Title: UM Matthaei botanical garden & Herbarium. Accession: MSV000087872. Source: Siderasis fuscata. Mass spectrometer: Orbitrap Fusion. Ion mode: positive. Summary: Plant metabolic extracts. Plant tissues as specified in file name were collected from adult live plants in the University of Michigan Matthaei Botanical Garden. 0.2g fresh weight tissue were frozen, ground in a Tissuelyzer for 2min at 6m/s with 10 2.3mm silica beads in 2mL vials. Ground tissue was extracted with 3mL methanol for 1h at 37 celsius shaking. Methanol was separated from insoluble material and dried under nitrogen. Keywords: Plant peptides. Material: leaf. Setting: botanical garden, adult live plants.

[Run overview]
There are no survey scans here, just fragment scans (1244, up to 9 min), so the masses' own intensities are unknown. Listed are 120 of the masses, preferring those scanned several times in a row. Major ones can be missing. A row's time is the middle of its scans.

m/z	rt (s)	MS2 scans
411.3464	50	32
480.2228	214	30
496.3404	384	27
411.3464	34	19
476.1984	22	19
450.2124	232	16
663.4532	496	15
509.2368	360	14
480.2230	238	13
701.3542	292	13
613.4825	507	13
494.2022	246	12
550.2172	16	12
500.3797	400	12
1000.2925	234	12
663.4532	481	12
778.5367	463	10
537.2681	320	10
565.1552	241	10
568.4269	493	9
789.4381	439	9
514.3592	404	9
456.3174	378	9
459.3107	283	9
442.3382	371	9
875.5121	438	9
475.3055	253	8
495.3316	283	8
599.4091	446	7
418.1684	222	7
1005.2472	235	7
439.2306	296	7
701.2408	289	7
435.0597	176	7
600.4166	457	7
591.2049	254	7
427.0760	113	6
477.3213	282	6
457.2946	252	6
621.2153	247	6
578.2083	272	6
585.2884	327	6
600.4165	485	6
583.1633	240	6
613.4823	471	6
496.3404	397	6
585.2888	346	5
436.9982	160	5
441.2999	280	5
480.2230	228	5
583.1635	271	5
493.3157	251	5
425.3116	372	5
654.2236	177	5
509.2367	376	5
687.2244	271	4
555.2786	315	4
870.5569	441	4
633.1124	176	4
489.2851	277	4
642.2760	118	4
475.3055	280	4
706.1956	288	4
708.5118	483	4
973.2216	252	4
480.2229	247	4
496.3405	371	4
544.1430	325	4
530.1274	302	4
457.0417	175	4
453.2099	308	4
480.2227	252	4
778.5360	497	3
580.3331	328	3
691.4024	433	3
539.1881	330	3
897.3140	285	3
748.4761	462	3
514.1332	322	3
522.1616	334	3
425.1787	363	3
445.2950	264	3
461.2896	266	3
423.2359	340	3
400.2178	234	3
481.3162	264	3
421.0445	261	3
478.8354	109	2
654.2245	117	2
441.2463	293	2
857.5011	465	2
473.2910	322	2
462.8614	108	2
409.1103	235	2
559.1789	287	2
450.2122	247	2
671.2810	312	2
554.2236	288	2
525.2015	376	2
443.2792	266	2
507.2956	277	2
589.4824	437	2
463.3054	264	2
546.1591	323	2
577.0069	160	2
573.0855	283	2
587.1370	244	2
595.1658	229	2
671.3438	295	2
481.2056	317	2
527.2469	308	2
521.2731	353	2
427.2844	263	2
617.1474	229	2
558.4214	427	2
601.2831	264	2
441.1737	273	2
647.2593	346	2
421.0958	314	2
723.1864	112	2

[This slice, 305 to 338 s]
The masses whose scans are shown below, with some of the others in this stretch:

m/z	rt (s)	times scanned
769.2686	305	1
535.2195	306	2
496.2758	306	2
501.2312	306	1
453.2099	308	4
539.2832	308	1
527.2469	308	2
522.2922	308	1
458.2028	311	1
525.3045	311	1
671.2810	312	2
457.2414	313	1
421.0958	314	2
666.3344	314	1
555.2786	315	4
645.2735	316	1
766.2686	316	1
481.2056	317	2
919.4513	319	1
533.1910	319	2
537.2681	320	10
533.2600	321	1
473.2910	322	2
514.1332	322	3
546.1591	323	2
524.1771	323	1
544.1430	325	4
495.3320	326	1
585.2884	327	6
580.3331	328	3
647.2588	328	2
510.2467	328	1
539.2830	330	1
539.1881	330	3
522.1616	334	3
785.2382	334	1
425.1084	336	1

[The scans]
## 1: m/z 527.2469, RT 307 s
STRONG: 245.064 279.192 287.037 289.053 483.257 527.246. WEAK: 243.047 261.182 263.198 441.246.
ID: C24H40NaO11+; most likely C24H40O11 as [M+Na]+. No structure assigned. Estimated probability 0.89.
Fragment ions:
m/z 243.047 C8H12NaO7+
m/z 245.064 C8H14NaO7+
m/z 261.182 C15H26NaO2+
m/z 263.198 C15H28NaO2+
m/z 279.192 C15H28NaO3+
m/z 287.037 C9H12NaO9+
m/z 289.053 C9H14NaO9+
m/z 441.246 C21H38NaO8+ loss of C3H2O3
m/z 483.257 C23H40NaO9+ loss of CO2
m/z 527.246 precursor

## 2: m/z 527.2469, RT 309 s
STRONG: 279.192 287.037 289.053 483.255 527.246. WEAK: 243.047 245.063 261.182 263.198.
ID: C24H40NaO11+; most likely C24H40O11 as [M+Na]+. No structure assigned. Estimated probability 0.89.
Fragment ions:
m/z 243.047 C8H12NaO7+
m/z 245.063 C8H14NaO7+
m/z 261.182 C15H26NaO2+
m/z 263.198 C15H28NaO2+
m/z 279.192 C15H28NaO3+
m/z 287.037 C9H12NaO9+
m/z 289.053 C9H14NaO9+
m/z 483.255 C23H40NaO9+ loss of CO2
m/z 527.246 precursor

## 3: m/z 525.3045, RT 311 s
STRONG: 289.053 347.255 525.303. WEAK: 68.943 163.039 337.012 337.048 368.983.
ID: C26H46NaO9+; most likely C26H46O9 as [M+Na]+. No structure assigned. This scan alone may not settle the call. Estimated probability 0.73.
Fragment ions:
m/z 163.039 C9H7O3+
m/z 289.053 C9H14NaO9+
m/z 347.255 C20H36NaO3+
m/z 525.303 precursor

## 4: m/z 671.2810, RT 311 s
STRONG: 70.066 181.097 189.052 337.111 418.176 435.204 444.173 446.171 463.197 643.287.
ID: Mass differences fit CO to 643.287. Small ions: 70.066 C4H8N+.

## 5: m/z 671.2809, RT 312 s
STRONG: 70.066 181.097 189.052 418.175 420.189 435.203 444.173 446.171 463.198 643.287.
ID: Mass differences fit CO to 643.287. Small ions: 70.066 C4H8N+.

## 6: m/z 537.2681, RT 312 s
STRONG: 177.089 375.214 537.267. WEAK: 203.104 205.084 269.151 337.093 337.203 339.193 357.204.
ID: C26H42NaO10+; most likely C26H42O10 as [M+Na]+. No structure assigned. Estimated probability 0.88. Likely class: Prenol lipids.
Fragment ions:
m/z 177.089 C9H14NaO2+
m/z 203.104 C11H16NaO2+
m/z 205.084 C10H14NaO3+
m/z 269.151 C16H22NaO2+
m/z 339.193 C20H28NaO3+
m/z 357.204 C20H30NaO4+
m/z 375.214 C20H32NaO5+
m/z 537.267 precursor

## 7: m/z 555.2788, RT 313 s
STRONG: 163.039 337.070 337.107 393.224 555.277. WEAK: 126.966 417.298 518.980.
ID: C26H44NaO11+; most likely C26H44O11 as [M+Na]+. No structure assigned. This scan alone may not settle the call. Estimated probability 0.90.
Fragment ions:
m/z 163.039 C9H7O3+
m/z 393.224 C20H34NaO6+
m/z 555.277 precursor

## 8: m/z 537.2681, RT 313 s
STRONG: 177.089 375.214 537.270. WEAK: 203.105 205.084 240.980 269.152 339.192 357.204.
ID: C26H42NaO10+; most likely C26H42O10 as [M+Na]+. No structure assigned. Estimated probability 0.89. Likely class: Prenol lipids.
Fragment ions:
m/z 177.089 C9H14NaO2+
m/z 205.084 C10H14NaO3+
m/z 357.204 C20H30NaO4+
m/z 375.214 C20H32NaO5+
m/z 537.270 precursor

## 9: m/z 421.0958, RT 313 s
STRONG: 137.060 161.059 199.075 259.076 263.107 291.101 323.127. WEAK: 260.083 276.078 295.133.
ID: Tentative composition C20H21O8S+. Estimated probability 0.61.
Fragment ions:
m/z 137.060 C8H9O2+
m/z 161.059 C10H9O2+
m/z 199.075 C13H11O2+
m/z 259.076 C18H11O2+
m/z 263.107 C18H15O2+
m/z 291.101 C19H15O3+
m/z 295.133 C19H19O3+
m/z 323.127 C20H19O4+ loss of H2O4S

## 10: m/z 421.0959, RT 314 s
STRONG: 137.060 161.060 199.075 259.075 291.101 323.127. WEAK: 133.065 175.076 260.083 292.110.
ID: Tentative composition C20H21O8S+. Estimated probability 0.61.
Fragment ions:
m/z 133.065 C9H9O+
m/z 137.060 C8H9O2+
m/z 161.060 C10H9O2+
m/z 175.076 C11H11O2+
m/z 199.075 C13H11O2+
m/z 259.075 C18H11O2+
m/z 291.101 C19H15O3+
m/z 323.127 C20H19O4+ loss of H2O4S

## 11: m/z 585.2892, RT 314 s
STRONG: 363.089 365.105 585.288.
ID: Tentative composition C27H46NaO12+. Estimated probability 0.83. Likely class: Prenol lipids.
Fragment ions:
m/z 363.089 C12H20NaO11+
m/z 365.105 C12H22NaO11+
m/z 585.288 precursor

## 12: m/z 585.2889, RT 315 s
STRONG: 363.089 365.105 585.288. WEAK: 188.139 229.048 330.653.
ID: Tentative composition C27H46NaO12+. Estimated probability 0.83. Likely class: Prenol lipids.
Fragment ions:
m/z 363.089 C12H20NaO11+
m/z 365.105 C12H22NaO11+
m/z 585.288 precursor

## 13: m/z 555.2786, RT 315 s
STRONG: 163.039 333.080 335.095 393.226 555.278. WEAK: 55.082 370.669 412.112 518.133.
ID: C26H44NaO11+; most likely C26H44O11 as [M+Na]+. No structure assigned. Estimated probability 0.83.
Fragment ions:
m/z 163.039 C9H7O3+
m/z 333.080 C11H18NaO10+
m/z 335.095 C11H20NaO10+
m/z 393.226 C20H34NaO6+
m/z 555.278 precursor

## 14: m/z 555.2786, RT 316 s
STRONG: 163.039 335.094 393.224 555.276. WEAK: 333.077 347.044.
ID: C26H44NaO11+; most likely C26H44O11 as [M+Na]+. No structure assigned. This scan alone may not settle the call. Estimated probability 0.92.
Fragment ions:
m/z 163.039 C9H7O3+
m/z 335.094 C11H20NaO10+
m/z 393.224 C20H34NaO6+
m/z 555.276 precursor

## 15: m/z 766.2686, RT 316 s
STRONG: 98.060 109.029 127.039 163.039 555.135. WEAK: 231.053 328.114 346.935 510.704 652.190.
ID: Small ions: 109.029 C6H5O2+, 98.060 C5H8NO+.

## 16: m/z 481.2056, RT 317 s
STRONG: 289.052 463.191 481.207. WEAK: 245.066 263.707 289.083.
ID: Tentative composition C24H33O10+. This scan alone may not settle the call. Some main peaks are unassigned, so the spectrum may be mixed.

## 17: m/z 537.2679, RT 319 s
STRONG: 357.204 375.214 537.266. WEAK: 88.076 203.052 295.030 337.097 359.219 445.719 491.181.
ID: C26H42NaO10+; most likely C26H42O10 as [M+Na]+. No structure assigned. Estimated probability 0.86. Likely class: Prenol lipids.
Fragment ions:
m/z 203.052 C6H12NaO6+
m/z 357.204 C20H30NaO4+
m/z 359.219 C20H32NaO4+
m/z 375.214 C20H32NaO5+
m/z 537.266 precursor

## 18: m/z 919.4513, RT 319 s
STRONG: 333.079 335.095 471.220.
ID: C42H72NaO20+; most likely C21H36O10 as [2M+Na]+. No structure assigned. Another ion of the same compound would help confirm this. Estimated probability 0.82.
Fragment ions:
m/z 333.079 C11H18NaO10+
m/z 335.095 C11H20NaO10+
m/z 471.220 C21H36NaO10+

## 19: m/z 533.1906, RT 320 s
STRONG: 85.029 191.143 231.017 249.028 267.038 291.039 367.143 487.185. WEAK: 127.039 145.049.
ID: Tentative composition C25H32NaO11+. The selected precursor is its M+2 isotope peak.

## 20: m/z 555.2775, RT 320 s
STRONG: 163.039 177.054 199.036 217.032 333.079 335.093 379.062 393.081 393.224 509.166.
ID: Tentative composition C26H44NaO11+. Estimated probability 0.79.
Fragment ions:
m/z 163.039 C9H7O3+
m/z 177.054 C10H9O3+
m/z 217.032 C6H10NaO7+
m/z 333.079 C11H18NaO10+
m/z 393.224 C20H34NaO6+

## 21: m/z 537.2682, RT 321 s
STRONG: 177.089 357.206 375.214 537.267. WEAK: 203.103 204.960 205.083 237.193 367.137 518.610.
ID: C26H42NaO10+; most likely C26H42O10 as [M+Na]+. No structure assigned. Estimated probability 0.88. Likely class: Prenol lipids.
Fragment ions:
m/z 177.089 C9H14NaO2+
m/z 205.083 C10H14NaO3+
m/z 367.137 C16H24NaO8+
m/z 375.214 C20H32NaO5+
m/z 537.267 precursor

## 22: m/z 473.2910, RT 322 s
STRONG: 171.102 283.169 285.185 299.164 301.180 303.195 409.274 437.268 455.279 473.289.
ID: Ion formula C28H41O6+; adduct and structure open. Estimated probability 1.00. Likely class: Steroids and steroid derivatives.
Fragment ions:
m/z 171.102 C9H15O3+
m/z 283.169 C19H23O2+
m/z 285.185 C19H25O2+
m/z 299.164 C19H23O3+
m/z 301.180 C19H25O3+
m/z 303.195 C19H27O3+
m/z 409.274 C27H37O3+ loss of CH2O2 + H2O
m/z 437.268 C28H37O4+ loss of 2 H2O
m/z 455.279 C28H39O5+ loss of H2O
m/z 473.289 precursor

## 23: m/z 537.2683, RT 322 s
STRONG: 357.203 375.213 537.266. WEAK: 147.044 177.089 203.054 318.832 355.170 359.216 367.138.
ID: C26H42NaO10+; most likely C26H42O10 as [M+Na]+. No structure assigned. Estimated probability 0.86. Likely class: Prenol lipids.
Fragment ions:
m/z 147.044 C9H7O2+
m/z 177.089 C9H14NaO2+
m/z 203.054 C6H12NaO6+
m/z 357.203 C20H30NaO4+
m/z 375.213 C20H32NaO5+
m/z 537.266 precursor

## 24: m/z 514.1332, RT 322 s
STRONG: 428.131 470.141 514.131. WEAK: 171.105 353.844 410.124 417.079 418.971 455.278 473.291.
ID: Mass differences fit C3H2O3 to 428.131. Ranked ion formulas (unconfirmed): C23H25NNaO11+ 0.26.

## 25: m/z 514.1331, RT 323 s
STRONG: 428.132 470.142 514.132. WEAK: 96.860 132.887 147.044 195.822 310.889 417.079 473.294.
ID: Mass differences fit CO2 to 470.142, C3H2O3 to 428.132. Ranked ion formulas (unconfirmed): C23H25NNaO11+ 0.38; C29H24NO6S+ 0.10.

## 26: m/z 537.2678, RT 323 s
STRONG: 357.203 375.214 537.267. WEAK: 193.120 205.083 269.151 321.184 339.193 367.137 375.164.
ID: C26H42NaO10+; most likely C26H42O10 as [M+Na]+. No structure assigned. Estimated probability 0.90. Likely class: Prenol lipids.
Fragment ions:
m/z 205.083 C10H14NaO3+
m/z 339.193 C20H28NaO3+
m/z 357.203 C20H30NaO4+
m/z 375.214 C20H32NaO5+
m/z 537.267 precursor

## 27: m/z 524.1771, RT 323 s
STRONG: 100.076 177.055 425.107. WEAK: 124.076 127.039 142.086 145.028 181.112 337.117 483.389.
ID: Tentative composition C24H30NO12+. Estimated probability 0.80.
Fragment ions:
m/z 127.039 C6H7O3+
m/z 177.055 C10H9O3+
m/z 425.107 C19H21O11+ loss of C5H9NO

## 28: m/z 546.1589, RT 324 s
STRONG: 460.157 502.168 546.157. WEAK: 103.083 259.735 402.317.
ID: Mass differences fit CO2 to 502.168, C3H2O3 to 460.157. Ranked ion formulas (unconfirmed): C24H29NNaO12+ 0.13.

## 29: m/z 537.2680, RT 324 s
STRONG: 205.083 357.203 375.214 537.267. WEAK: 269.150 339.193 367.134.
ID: C26H42NaO10+; most likely C26H42O10 as [M+Na]+. No structure assigned. Estimated probability 0.90. Likely class: Prenol lipids.
Fragment ions:
m/z 205.083 C10H14NaO3+
m/z 269.150 C16H22NaO2+
m/z 339.193 C20H28NaO3+
m/z 357.203 C20H30NaO4+
m/z 375.214 C20H32NaO5+
m/z 537.267 precursor

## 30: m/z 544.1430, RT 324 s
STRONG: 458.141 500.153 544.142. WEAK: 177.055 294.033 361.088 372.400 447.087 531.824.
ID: Mass differences fit CO2 to 500.153, C3H2O3 to 458.141. Ranked ion formulas (unconfirmed): C30H26NO7S+ 0.54. The first would be C30H25NO7S as [M+H]+.

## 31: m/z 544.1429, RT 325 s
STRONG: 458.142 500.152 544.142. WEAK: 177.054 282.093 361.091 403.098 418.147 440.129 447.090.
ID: Mass differences fit CO2 to 500.152, C3H2O3 to 458.142. Ranked ion formulas (unconfirmed): C30H26NO7S+ 0.28.

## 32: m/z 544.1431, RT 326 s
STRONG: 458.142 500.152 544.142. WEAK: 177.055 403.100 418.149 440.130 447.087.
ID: Mass differences fit CO2 to 500.152, C3H2O3 to 458.142. Ranked ion formulas (unconfirmed): C30H26NO7S+ 0.51. The first would be C30H25NO7S as [M+H]+. Under C30H26NO7S+: fragment formulas: 500.152 C29H26NO5S+, 458.142 C27H24NO4S+, 177.055 C10H9O3+.

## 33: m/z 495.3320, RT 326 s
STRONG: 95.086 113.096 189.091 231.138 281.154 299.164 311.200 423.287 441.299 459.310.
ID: Ion formula C28H47O7+; adduct and structure open. Estimated probability 0.99. Likely class: Steroids and steroid derivatives.
Fragment ions:
m/z 95.086 C7H11+
m/z 113.096 C7H13O+
m/z 189.091 C12H13O2+
m/z 231.138 C15H19O2+
m/z 441.299 C28H41O4+ loss of 3 H2O
m/z 459.310 C28H43O5+ loss of 2 H2O
Possible structures for C28H46O7 [M+H]+ (probability):
Makisteron-A, CC(CC(O)C(C)(O)C1CCC2(O)C3=CC(=O)C4CC(O)C(O)CC4(C)C3CCC12C)C(C)(C)O, p=0.14
CC(CC(C)(C)O)C(O)C(C)(O)C1CCC2(O)C3=CC(=O)C4CC(O)C(O)CC4(C)C3CCC12C, p=0.05
CC(C)C(C)CC(O)C(C)(O)C1CCC2(O)C3=CC(=O)C4CC(O)C(O)CC4(C)C3C(O)CC12C, p=0.05
other, p=0.76

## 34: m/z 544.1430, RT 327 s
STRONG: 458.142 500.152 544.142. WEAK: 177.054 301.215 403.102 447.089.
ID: Mass differences fit CO2 to 500.152, C3H2O3 to 458.142. Ranked ion formulas (unconfirmed): C24H27NNaO12+ 0.46; C19H31NO15P+ 0.37; C21H31KNO13+ 0.09.

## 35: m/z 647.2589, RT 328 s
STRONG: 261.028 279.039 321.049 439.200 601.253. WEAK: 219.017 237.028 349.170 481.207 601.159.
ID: Mass differences fit CH2O2 to 601.253. Ranked ion formulas (unconfirmed): C35H39N2O10+ 0.30.

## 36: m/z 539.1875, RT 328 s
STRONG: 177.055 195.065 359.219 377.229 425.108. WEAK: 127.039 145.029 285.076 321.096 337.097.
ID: Tentative composition C22H37KNaO11+. Another ion of the same compound would help confirm this. Estimated probability 0.59.
Fragment ions:
m/z 127.039 C6H7O3+
m/z 177.055 C10H9O3+
m/z 195.065 C10H11O4+
m/z 377.229 C20H34NaO5+

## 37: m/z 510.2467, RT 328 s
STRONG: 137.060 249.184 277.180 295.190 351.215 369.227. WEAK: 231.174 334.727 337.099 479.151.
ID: Mass differences fit C2H8NO4P to 369.227. Ranked ion formulas (unconfirmed): C27H37NNaO7+ 0.47; C22H41NO10P+ 0.45.

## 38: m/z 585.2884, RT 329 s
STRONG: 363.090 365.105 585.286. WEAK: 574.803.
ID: Tentative composition C27H46NaO12+. Estimated probability 0.85. Likely class: Prenol lipids.
Fragment ions:
m/z 363.090 C12H20NaO11+
m/z 365.105 C12H22NaO11+
m/z 585.286 precursor

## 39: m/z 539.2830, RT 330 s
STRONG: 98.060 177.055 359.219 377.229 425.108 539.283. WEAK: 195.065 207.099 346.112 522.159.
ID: Tentative composition C26H44NaO10+. This scan alone may not settle the call. Estimated probability 0.81.
Fragment ions:
m/z 177.055 C10H9O3+
m/z 195.065 C10H11O4+
m/z 207.099 C10H16NaO3+
m/z 359.219 C20H32NaO4+
m/z 377.229 C20H34NaO5+
m/z 539.283 precursor

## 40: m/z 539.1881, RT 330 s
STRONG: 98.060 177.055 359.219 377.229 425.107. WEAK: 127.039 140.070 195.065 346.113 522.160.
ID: Small ions: 127.039 C6H7O3+, 98.060 C5H8NO+. Ranked ion formulas (unconfirmed): C25H35N2O7S2+ 0.22.

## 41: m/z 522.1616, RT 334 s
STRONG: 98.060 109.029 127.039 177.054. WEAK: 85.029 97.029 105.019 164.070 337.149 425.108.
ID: Ranked ion formulas (unconfirmed): C24H28NO12+ 0.87. Under C24H28NO12+: assigned product ions: 177.054 C10H9O3+, 164.070 C9H10NO2+, 127.039 C6H7O3+, 109.029 C6H5O2+, 105.019 C3H5O4+, 97.029 C5H5O2+.

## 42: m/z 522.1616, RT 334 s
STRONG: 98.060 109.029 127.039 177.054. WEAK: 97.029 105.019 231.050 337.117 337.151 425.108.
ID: Ranked ion formulas (unconfirmed): C24H28NO12+ 0.88. Under C24H28NO12+: fragments: 425.108 C19H21O11+, 177.054 C10H9O3+, 127.039 C6H7O3+, 109.029 C6H5O2+, 105.019 C3H5O4+, 97.029 C5H5O2+.

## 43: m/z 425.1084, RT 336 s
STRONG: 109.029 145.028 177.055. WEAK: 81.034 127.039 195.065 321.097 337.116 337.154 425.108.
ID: Ion formula C19H21O11+; adduct and structure open. Estimated probability 0.99.
Fragment ions:
m/z 109.029 C6H5O2+
m/z 127.039 C6H7O3+
m/z 145.028 C9H5O2+
m/z 177.055 C10H9O3+
m/z 425.108 precursor

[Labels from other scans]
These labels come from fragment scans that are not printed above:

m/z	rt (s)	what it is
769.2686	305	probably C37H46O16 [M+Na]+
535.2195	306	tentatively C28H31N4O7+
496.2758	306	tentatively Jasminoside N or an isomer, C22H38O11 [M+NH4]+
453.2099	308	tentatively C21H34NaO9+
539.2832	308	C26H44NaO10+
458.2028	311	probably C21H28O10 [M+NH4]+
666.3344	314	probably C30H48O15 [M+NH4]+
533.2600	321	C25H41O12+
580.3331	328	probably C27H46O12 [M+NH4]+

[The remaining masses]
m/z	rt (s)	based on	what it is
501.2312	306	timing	probably [M+Na]+ of the molecule that gives 496.2758 (tentatively Jasminoside N or an isomer)
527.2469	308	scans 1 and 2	probably C24H40O11 [M+Na]+
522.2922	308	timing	probably [M+NH4]+ of the molecule that gives 527.2469 (C24H40O11)
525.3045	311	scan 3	probably C26H46O9 [M+Na]+
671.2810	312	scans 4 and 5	not assigned
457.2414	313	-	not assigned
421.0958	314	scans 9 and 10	tentatively C20H21O8S+
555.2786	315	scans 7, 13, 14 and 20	probably C26H44O11 [M+Na]+
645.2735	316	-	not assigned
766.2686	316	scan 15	not assigned
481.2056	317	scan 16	tentatively C24H33O10+ (the spectrum may be mixed)
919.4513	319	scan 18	probably C21H36O10 [2M+Na]+
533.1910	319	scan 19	perhaps an isotope peak of C25H32NaO11+
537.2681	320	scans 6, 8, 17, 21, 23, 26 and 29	probably C26H42O10 [M+Na]+
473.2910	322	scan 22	C28H41O6+
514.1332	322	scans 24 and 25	not assigned
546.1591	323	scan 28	not assigned
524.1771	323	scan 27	tentatively C24H30NO12+
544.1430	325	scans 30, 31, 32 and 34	not assigned
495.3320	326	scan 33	C28H47O7+
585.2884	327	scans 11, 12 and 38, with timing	probably [M+Na]+ of the molecule that gives 580.3331 (C27H46O12)
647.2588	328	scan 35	not assigned
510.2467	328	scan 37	not assigned
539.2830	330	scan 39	tentatively C26H44NaO10+
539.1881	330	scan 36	tentatively C22H37KNaO11+
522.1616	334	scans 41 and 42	not assigned
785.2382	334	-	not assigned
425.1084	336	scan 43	C19H21O11+

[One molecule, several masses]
- At 306 s, 2 masses probably come from one molecule, tentatively Jasminoside N or an isomer (C22H38O11): 496.2758 [M+NH4]+ and 501.2312 [M+Na]+.
- At 308 s, 2 masses probably come from one molecule, C24H40O11: 527.2469 [M+Na]+ and 522.2922 [M+NH4]+.
- At 328 s, 2 masses probably come from one molecule, C27H46O12: 580.3331 [M+NH4]+ and 585.2884 [M+Na]+.